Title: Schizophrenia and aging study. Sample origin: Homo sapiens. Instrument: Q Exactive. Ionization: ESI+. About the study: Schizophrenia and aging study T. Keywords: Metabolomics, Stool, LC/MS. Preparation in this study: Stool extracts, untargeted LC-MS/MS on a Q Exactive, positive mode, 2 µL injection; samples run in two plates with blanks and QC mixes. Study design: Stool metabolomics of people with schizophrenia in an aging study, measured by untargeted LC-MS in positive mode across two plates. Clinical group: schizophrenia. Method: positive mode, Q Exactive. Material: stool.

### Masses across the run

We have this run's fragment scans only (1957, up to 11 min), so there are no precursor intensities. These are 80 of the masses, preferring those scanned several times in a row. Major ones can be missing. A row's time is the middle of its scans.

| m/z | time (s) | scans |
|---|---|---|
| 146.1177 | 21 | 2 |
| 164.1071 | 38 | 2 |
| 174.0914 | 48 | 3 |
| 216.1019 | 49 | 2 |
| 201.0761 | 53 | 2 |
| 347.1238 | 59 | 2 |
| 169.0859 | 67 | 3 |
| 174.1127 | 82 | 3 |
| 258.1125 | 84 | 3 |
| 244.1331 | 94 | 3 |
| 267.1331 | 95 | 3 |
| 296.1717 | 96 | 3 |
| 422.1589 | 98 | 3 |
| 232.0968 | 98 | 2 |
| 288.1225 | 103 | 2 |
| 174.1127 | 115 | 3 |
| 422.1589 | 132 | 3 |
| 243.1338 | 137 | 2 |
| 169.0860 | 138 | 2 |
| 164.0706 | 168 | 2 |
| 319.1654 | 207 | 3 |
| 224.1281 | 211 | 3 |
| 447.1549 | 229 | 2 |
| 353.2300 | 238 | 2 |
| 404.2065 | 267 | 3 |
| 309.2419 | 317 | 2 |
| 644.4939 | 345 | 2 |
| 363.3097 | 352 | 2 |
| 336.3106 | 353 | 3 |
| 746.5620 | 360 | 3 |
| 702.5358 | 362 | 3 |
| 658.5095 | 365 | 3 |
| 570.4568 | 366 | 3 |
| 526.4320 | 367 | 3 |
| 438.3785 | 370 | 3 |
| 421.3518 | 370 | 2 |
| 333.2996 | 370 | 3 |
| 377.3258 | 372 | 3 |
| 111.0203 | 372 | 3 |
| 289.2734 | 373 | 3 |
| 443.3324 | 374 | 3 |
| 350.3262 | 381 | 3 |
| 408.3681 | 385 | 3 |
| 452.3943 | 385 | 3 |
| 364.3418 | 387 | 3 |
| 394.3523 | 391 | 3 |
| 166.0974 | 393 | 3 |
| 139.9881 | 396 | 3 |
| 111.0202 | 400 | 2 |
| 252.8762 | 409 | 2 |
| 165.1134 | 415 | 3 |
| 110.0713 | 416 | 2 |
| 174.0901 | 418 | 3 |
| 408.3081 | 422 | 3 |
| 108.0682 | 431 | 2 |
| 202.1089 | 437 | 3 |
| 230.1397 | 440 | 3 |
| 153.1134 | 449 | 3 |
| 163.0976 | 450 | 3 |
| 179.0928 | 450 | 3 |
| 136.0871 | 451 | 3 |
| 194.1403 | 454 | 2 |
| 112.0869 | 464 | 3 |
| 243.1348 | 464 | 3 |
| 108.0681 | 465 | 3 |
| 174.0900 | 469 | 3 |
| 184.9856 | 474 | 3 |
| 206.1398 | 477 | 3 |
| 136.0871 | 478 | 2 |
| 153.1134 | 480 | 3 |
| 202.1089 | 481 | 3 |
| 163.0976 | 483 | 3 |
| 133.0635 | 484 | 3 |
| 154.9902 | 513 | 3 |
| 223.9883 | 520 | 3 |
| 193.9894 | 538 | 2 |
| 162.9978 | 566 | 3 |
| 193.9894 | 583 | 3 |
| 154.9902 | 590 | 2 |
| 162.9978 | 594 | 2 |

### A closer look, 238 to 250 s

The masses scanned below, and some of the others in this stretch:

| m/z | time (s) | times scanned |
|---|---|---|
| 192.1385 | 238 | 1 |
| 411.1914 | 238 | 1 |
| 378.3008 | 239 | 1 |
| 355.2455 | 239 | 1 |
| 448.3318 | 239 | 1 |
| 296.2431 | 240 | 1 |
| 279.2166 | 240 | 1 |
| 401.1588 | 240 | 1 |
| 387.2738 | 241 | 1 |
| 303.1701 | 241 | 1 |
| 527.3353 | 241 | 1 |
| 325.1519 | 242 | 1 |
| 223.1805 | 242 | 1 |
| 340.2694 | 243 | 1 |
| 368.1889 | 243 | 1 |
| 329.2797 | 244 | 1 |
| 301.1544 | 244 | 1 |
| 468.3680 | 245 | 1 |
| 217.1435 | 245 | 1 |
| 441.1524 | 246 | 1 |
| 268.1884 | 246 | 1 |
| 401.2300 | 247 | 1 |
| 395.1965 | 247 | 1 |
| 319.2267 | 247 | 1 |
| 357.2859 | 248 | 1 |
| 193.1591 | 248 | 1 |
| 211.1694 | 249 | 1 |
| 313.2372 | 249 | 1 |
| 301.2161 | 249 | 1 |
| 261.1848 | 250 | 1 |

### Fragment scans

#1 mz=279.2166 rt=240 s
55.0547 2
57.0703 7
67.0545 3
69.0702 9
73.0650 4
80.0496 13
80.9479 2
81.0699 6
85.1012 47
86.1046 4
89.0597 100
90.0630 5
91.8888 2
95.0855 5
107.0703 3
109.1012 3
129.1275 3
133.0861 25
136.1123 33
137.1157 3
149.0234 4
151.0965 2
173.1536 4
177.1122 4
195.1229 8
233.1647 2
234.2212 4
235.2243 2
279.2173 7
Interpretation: Ion C14H31O5+, likely [M+H]+ of C14H30O5; structure open. Likely class: Organooxygen compounds.
Chance of each structure for C14H30O5 [M+H]+:
2-[2-[2-(2-hexoxyethoxy)ethoxy]ethoxy]ethanol, CCCCCCOCCOCCOCCOCCO (in silico) (12%)
2-[2-[2-[2-(4-methylpentoxy)ethoxy]ethoxy]ethoxy]ethanol, CC(C)CCCOCCOCCOCCOCCO (10%)
2-[2-[2-[2-(3-methylpentoxy)ethoxy]ethoxy]ethoxy]ethanol, CCC(C)CCOCCOCCOCCOCCO (5%)
something else (73%)
Peaks:
57.0703 C4H9+
69.0702 C5H9+
81.0699 C6H9+
85.1012 C6H13+
89.0597 C4H9O2+
95.0855 C7H11+
133.0861 C6H13O3+
195.1229 C8H19O5+ loss of C6H12
279.2173 C14H31O5+ precursor

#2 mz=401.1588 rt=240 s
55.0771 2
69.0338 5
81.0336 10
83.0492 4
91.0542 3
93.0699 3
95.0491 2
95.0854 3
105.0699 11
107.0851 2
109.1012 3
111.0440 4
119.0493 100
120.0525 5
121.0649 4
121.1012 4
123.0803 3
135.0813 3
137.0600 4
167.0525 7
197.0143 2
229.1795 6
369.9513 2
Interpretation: Ion C22H25O7+, likely [M+H]+ of C22H24O7; structure open.
Peaks:
69.0338 C4H5O+
81.0336 C5H5O+
105.0699 C8H9+
111.0440 C6H7O2+
119.0493 C8H7O+

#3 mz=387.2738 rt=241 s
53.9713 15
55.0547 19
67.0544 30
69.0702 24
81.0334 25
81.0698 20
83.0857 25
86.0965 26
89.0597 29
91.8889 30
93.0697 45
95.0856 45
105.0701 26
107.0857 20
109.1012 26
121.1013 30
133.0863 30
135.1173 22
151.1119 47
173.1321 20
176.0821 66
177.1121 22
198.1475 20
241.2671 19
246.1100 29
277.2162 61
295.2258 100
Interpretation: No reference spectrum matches. No formula scored well. Small ions: 173.1321 C13H17+, 151.1119 C10H15O+, 135.1173 C10H15+, 133.0863 C6H13O3+, 121.1013 C9H13+, 109.1012 C8H13+, 107.0857 C8H11+, 105.0701 C8H9+, 95.0856 C7H11+, 93.0697 C7H9+, 89.0597 C4H9O2+, 86.0965 C5H12N+, 83.0857 C6H11+, 81.0698 C6H9+, 81.0334 C5H5O+, 69.0702 C5H9+, 67.0544 C5H7+, 55.0547 C4H7+.

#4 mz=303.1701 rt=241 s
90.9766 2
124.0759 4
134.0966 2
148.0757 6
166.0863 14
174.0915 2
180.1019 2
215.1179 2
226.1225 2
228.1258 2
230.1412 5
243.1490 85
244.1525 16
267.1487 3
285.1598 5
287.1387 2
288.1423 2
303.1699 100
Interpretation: [M+H]+ of C17H22N2O3; a weak lead is CCC1=C(C)C(=O)NC1=Cc1[nH]c(C)c(CCC(=O)O)c1C or something close to it. Likely class: Tetrapyrroles and derivatives.
Chance of each structure for C17H22N2O3 [M+H]+:
CCC1=C(C)C(=O)NC1=Cc1[nH]c(C)c(CCC(=O)O)c1C (29%)
CCC1=C(CC)C(=Cc2[nH]cc(CCC(=O)O)c2C)NC1=O (5%)
CCC1=C(C)C(=O)NC1=Cc1cc(C)c(CCCC(=O)O)[nH]1 (4%)
something else (62%)
Peaks:
124.0759 C7H10NO+
148.0757 C9H10NO+
166.0863 C9H12NO2+
243.1490 C15H19N2O+ loss of C2H4O2
285.1598 C17H21N2O2+ loss of H2O
303.1699 C17H23N2O3+ precursor

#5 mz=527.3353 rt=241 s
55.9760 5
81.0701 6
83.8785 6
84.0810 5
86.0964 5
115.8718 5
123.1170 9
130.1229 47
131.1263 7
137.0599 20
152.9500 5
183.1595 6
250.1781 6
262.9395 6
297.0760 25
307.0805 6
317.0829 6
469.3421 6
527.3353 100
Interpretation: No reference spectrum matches. No formula scored well. Small ions: 130.1229 C7H16NO+, 123.1170 C9H15+, 86.0964 C5H12N+, 84.0810 C5H10N+, 81.0701 C6H9+.

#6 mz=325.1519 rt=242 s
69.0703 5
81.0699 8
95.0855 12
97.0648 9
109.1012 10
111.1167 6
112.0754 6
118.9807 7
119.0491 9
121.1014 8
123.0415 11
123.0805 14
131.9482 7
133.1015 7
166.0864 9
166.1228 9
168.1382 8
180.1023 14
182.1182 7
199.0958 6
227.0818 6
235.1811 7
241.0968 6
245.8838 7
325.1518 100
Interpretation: Comes out with scan 4, and together they fit one molecule, C17H22N2O3, as [M+H]+ there and [M+Na]+ here. The ion is then C17H22N2NaO3+.
Peaks:
69.0703 C5H9+
81.0699 C6H9+
95.0855 C7H11+
97.0648 C6H9O+
109.1012 C8H13+
111.1167 C8H15+
112.0754 C6H10NO+
119.0491 C8H7O+
121.1014 C9H13+
123.0415 C5H8NaO2+
123.0805 C8H11O+
133.1015 C10H13+
166.0864 C9H12NO2+
166.1228 C10H16NO+
168.1382 C10H18NO+
180.1023 C10H14NO2+
182.1182 C10H16NO2+
227.0818 C13H11N2O2+
241.0968 C14H13N2O2+
325.1518 C17H22N2NaO3+ precursor

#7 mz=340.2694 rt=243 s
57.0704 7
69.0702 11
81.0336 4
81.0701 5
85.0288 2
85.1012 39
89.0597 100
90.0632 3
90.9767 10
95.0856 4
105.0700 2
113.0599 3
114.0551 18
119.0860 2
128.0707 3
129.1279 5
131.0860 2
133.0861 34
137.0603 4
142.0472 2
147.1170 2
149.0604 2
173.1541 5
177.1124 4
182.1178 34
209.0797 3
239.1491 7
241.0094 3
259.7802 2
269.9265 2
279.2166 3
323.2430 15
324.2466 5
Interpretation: Composition C16H38NO6+; not identified further. Likely class: Organooxygen compounds.
Peaks:
57.0704 C4H9+
69.0702 C5H9+
81.0336 C5H5O+
81.0701 C6H9+
85.1012 C6H13+
89.0597 C4H9O2+
129.1279 C8H17O+
133.0861 C6H13O3+
173.1541 C10H21O2+
177.1124 C8H17O4+
182.1178 C10H16NO2+
239.1491 C10H23O6+
323.2430 C16H35O6+ loss of NH3

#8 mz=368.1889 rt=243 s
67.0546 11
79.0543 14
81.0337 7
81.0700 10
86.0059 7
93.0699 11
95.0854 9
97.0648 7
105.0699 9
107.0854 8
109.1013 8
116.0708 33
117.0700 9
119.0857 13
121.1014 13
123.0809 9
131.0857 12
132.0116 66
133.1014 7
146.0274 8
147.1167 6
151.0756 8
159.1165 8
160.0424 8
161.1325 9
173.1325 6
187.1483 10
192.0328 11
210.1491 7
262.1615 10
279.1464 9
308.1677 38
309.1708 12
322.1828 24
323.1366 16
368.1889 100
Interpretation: Ion C19H30NO4S+, likely [M+H]+ of C19H29NO4S; structure open.
Peaks:
67.0546 C5H7+
79.0543 C6H7+
81.0337 C5H5O+
81.0700 C6H9+
86.0059 C3H4NS+
93.0699 C7H9+
95.0854 C7H11+
97.0648 C6H9O+
105.0699 C8H9+
107.0854 C8H11+
109.1013 C8H13+
116.0708 C5H10NO2+
117.0700 C9H9+
119.0857 C9H11+
121.1014 C9H13+
123.0809 C8H11O+
131.0857 C10H11+
132.0116 C4H6NO2S+
133.1014 C10H13+
146.0274 C5H8NO2S+
147.1167 C11H15+
151.0756 C9H11O2+
159.1165 C12H15+
160.0424 C6H10NO2S+
161.1325 C12H17+
173.1325 C13H17+
187.1483 C14H19+
192.0328 C6H10NO4S+
210.1491 C12H20NO2+
279.1464 C15H21NO4+•
308.1677 C17H26NO2S+ loss of C2H4O2
322.1828 C18H28NO2S+ loss of CH2O2
368.1889 C19H30NO4S+ precursor

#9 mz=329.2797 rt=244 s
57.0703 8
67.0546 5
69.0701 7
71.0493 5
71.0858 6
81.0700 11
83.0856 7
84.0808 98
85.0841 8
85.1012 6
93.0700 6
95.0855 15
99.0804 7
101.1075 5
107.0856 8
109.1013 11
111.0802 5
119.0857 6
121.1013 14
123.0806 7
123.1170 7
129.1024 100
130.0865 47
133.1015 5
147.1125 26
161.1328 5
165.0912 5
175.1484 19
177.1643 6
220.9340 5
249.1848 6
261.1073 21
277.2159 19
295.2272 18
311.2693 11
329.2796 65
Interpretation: Ion C18H37N2O3+, likely [M+H]+ of C18H36N2O3; structure open.
Chance of each structure for C18H36N2O3 [M+H]+:
Lys-C12:0, CCCCCCCCCCCC(=O)NC(CCCCN)C(=O)O (28%)
Lauroyl Lysine, CCCCCCCCCCCC(=O)NCCCCC(N)C(=O)O (5%)
something else (67%)
Peaks:
57.0703 C4H9+
67.0546 C5H7+
69.0701 C5H9+
71.0493 C4H7O+
71.0858 C5H11+
81.0700 C6H9+
83.0856 C6H11+
84.0808 C5H10N+
85.1012 C6H13+
93.0700 C7H9+
95.0855 C7H11+
99.0804 C6H11O+
101.1075 C5H13N2+
107.0856 C8H11+
109.1013 C8H13+
111.0802 C7H11O+
119.0857 C9H11+
121.1013 C9H13+
123.0806 C8H11O+
123.1170 C9H15+
129.1024 C6H13N2O+
130.0865 C6H12NO2+
133.1015 C10H13+
147.1125 C6H15N2O2+
161.1328 C12H17+
165.0912 C10H13O2+
175.1484 C13H19+
177.1643 C13H21+
311.2693 C18H35N2O2+ loss of H2O
329.2796 C18H37N2O3+ precursor

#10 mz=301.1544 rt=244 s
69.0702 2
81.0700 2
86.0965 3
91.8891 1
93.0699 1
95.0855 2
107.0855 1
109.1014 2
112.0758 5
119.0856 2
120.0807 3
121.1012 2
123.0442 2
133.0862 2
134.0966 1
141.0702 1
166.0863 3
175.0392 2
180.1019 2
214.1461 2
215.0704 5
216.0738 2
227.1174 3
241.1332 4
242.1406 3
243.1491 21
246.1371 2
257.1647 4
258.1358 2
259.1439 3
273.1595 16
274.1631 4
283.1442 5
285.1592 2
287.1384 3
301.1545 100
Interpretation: Composition C17H21N2O3+; not identified further.
Peaks:
69.0702 C5H9+
81.0700 C6H9+
86.0965 C5H12N+
93.0699 C7H9+
95.0855 C7H11+
107.0855 C8H11+
109.1014 C8H13+
112.0758 C6H10NO+
119.0856 C9H11+
120.0807 C8H10N+
121.1012 C9H13+
123.0442 C7H7O2+
134.0966 C9H12N+
141.0702 C11H9+
166.0863 C9H12NO2+
175.0392 C10H7O3+
180.1019 C10H14NO2+
215.0704 C13H11O3+ loss of C4H10N2
227.1174 C14H15N2O+ loss of C3H6O2
241.1332 C15H17N2O+ loss of C2H4O2
242.1406 C15H18N2O+•
243.1491 C15H19N2O+ loss of C2H2O2
257.1647 C16H21N2O+ loss of CO2
259.1439 C15H19N2O2+ loss of C2H2O
273.1595 C16H21N2O2+ loss of CO
283.1442 C17H19N2O2+ loss of H2O
287.1384 C16H19N2O3+ loss of CH2
301.1545 C17H21N2O3+ precursor

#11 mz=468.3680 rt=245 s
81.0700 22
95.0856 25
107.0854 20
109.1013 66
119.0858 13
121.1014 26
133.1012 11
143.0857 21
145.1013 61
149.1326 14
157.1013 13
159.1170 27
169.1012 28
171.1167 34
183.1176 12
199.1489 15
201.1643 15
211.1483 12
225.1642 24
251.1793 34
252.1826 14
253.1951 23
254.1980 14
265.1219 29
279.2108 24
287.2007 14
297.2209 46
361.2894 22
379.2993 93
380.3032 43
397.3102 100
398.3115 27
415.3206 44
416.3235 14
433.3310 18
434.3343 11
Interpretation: Ion C27H50NO5+, likely [M+NH4]+ of C27H46O5; structure open. Likely class: Steroids and steroid derivatives.
Peaks:
81.0700 C6H9+
95.0856 C7H11+
107.0854 C8H11+
109.1013 C8H13+
119.0858 C9H11+
121.1014 C9H13+
133.1012 C10H13+
143.0857 C11H11+
145.1013 C11H13+
149.1326 C11H17+
157.1013 C12H13+
159.1170 C12H15+
169.1012 C13H13+
171.1167 C13H15+
183.1176 C14H15+
199.1489 C15H19+
201.1643 C15H21+
211.1483 C16H19+
225.1642 C17H21+
251.1793 C19H23+
253.1951 C19H25+
379.2993 C27H39O+
397.3102 C27H41O2+
415.3206 C27H43O3+ loss of 2 H2O + NH3
433.3310 C27H45O4+ loss of H2O + NH3

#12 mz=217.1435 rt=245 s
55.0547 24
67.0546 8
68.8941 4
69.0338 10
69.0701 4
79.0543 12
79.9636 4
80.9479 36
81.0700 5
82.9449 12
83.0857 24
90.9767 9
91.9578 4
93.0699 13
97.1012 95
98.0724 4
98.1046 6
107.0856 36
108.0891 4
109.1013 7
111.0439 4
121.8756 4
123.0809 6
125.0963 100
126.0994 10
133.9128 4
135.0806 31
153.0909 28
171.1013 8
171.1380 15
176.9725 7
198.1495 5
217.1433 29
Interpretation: Tentatively azelaic acid monoethyl ester, CCOC(=O)CCCCCCCC(=O)O (C11H20O4, [M+H]+).
Chance of each structure for C11H20O4 [M+H]+:
azelaic acid monoethyl ester, CCOC(=O)CCCCCCCC(=O)O (52%)
Undecanedioic acid, O=C(O)CCCCCCCCCC(=O)O (3%)
something else (45%)
Peaks:
55.0547 C4H7+
67.0546 C5H7+
69.0338 C4H5O+
69.0701 C5H9+
79.0543 C6H7+
81.0700 C6H9+
83.0857 C6H11+
93.0699 C7H9+
97.1012 C7H13+
107.0856 C8H11+
109.1013 C8H13+
111.0439 C6H7O2+
123.0809 C8H11O+
125.0963 C8H13O+ loss of C3H8O3
135.0806 C9H11O+
153.0909 C9H13O2+
171.1013 C9H15O3+ loss of C2H6O
171.1380 C10H19O2+ loss of CH2O2
217.1433 C11H21O4+ precursor

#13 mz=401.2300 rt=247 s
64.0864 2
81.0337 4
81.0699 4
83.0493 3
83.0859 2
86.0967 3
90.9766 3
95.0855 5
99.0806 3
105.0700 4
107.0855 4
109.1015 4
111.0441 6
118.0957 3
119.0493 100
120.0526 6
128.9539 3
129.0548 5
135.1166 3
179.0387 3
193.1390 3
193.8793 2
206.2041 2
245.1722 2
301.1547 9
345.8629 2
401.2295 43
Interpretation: Best ion formula, uncertain: C22H34NaO5+. The call may need more than this one scan.
Peaks:
95.0855 C7H11+
111.0441 C6H7O2+
119.0493 C8H7O+
129.0548 C6H9O3+
401.2295 C22H34NaO5+ precursor

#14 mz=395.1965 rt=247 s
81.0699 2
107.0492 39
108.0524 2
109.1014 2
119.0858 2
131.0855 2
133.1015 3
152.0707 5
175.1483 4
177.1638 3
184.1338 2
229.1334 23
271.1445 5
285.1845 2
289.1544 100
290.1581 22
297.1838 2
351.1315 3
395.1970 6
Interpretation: Ion C23H27N2O4+, likely [M+H]+ of C23H26N2O4; structure open.
Peaks:
107.0492 C7H7O+
152.0707 C8H10NO2+
175.1483 C13H19+
229.1334 C14H17N2O+
271.1445 C16H19N2O2+
289.1544 C16H21N2O3+
395.1970 C23H27N2O4+ precursor

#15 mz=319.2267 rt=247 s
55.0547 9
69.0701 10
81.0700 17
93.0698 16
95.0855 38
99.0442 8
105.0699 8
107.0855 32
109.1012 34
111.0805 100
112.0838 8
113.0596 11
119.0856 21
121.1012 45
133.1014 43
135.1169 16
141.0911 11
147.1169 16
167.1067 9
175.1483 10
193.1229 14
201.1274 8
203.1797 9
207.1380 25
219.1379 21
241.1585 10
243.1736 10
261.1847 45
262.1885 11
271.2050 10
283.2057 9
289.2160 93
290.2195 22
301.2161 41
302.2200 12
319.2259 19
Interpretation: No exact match. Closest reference: 14-deoxyandrographolide, C=C1CCC2C(C)(CO)C(O)CCC2(C)C1CCC1=CCOC1=O ([M+H-H2O]+ 317.2111), shifted by +2.0157 (+H2). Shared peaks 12, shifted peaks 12. That gives C20H31O3+. The formula is firmer than the structure.
Peaks:
81.0700 C6H9+
93.0698 C7H9+
95.0855 C7H11+
105.0699 C8H9+
107.0855 C8H11+
109.1012 C8H13+
111.0805 C7H11O+
119.0856 C9H11+
121.1012 C9H13+
133.1014 C10H13+
135.1169 C10H15+
147.1169 C11H15+
193.1229 C12H17O2+
207.1380 C13H19O2+
219.1379 C14H19O2+
241.1585 C17H21O+
261.1847 C17H25O2+ loss of C3H6O
289.2160 C19H29O2+ loss of CH2O
301.2161 C20H29O2+ loss of H2O
319.2259 C20H31O3+ precursor

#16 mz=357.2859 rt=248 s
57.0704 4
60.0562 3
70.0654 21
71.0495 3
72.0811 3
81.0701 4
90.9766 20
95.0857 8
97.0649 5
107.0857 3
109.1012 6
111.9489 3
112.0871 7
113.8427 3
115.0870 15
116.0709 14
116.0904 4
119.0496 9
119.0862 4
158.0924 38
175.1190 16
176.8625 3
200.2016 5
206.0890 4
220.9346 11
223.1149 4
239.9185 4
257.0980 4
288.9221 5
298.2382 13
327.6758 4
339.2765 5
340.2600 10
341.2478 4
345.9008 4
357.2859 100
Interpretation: [M+H]+ of C18H36N4O3; a weak lead is Arg-C12:0, CCCCCCCCCCCC(=O)NC(CCCNC(=N)N)C(=O)O or something close to it. Likely class: Carboxylic acids and derivatives.
Peaks:
57.0704 C4H9+
70.0654 C4H8N+
71.0495 C4H7O+
72.0811 C4H10N+
81.0701 C6H9+
95.0857 C7H11+
97.0649 C6H9O+
107.0857 C8H11+
109.1012 C8H13+
112.0871 C5H10N3+
115.0870 C5H11N2O+
116.0709 C5H10NO2+
119.0496 C8H7O+
119.0862 C9H11+
158.0924 C6H12N3O2+
175.1190 C6H15N4O2+
200.2016 C12H26NO+
298.2382 C17H32NO3+ loss of CH5N3
339.2765 C18H35N4O2+ loss of H2O
340.2600 C18H34N3O3+ loss of NH3
357.2859 C18H37N4O3+ precursor

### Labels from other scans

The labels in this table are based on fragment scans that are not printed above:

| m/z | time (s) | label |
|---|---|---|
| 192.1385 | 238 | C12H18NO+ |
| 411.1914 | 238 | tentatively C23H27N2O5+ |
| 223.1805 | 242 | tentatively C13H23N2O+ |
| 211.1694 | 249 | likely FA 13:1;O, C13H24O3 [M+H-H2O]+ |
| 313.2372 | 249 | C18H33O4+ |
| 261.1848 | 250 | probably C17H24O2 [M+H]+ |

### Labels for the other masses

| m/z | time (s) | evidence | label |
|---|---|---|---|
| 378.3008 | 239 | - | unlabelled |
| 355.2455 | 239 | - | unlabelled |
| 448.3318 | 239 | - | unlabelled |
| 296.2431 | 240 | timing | probably [M+NH4]+ of the molecule that gives 279.2166 (C14H30O5) |
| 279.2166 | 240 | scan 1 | probably C14H30O5 [M+H]+ |
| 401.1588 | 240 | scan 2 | probably C22H24O7 [M+H]+ |
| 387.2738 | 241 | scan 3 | unlabelled |
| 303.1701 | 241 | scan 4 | tentatively CCC1=C(C)C(=O)NC1=Cc1[nH]c(C)c(CCC(=O)O)c1C or an isomer, C17H22N2O3 [M+H]+ |
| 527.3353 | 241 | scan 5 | unlabelled |
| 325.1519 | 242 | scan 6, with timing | probably [M+Na]+ of the molecule that gives 303.1701 (tentatively CCC1=C(C)C(=O)NC1=Cc1[nH]c(C)c(CCC(=O)O)c1C or an isomer) |
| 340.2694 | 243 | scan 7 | C16H38NO6+ |
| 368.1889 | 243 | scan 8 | probably C19H29NO4S [M+H]+ |
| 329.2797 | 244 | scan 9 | probably C18H36N2O3 [M+H]+ |
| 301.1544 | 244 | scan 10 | C17H21N2O3+ |
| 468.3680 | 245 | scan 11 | probably C27H46O5 [M+NH4]+ |
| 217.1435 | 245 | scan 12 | tentatively azelaic acid monoethyl ester, C11H20O4 [M+H]+ |
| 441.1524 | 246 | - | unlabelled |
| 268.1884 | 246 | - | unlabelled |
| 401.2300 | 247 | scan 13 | tentatively C22H34NaO5+ |
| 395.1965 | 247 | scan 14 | probably C23H26N2O4 [M+H]+ |
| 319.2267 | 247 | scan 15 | C20H31O3+ |
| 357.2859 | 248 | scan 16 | tentatively Arg-C12:0 or an isomer, C18H36N4O3 [M+H]+ |
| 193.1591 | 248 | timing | probably [M+H-2H2O]+ of the molecule that gives 211.1694 (likely FA 13:1;O) |
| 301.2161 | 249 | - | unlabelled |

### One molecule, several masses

- At 240 s, 2 masses probably come from one molecule, C14H30O5: 279.2166 [M+H]+ and 296.2431 [M+NH4]+.
- At 241 s, 2 masses probably come from one molecule, tentatively CCC1=C(C)C(=O)NC1=Cc1[nH]c(C)c(CCC(=O)O)c1C or an isomer (C17H22N2O3): 303.1701 [M+H]+ and 325.1519 [M+Na]+.
- At 249 s, 2 masses probably come from one molecule, likely FA 13:1;O (C13H24O3): 211.1694 [M+H-H2O]+ and 193.1591 [M+H-2H2O]+.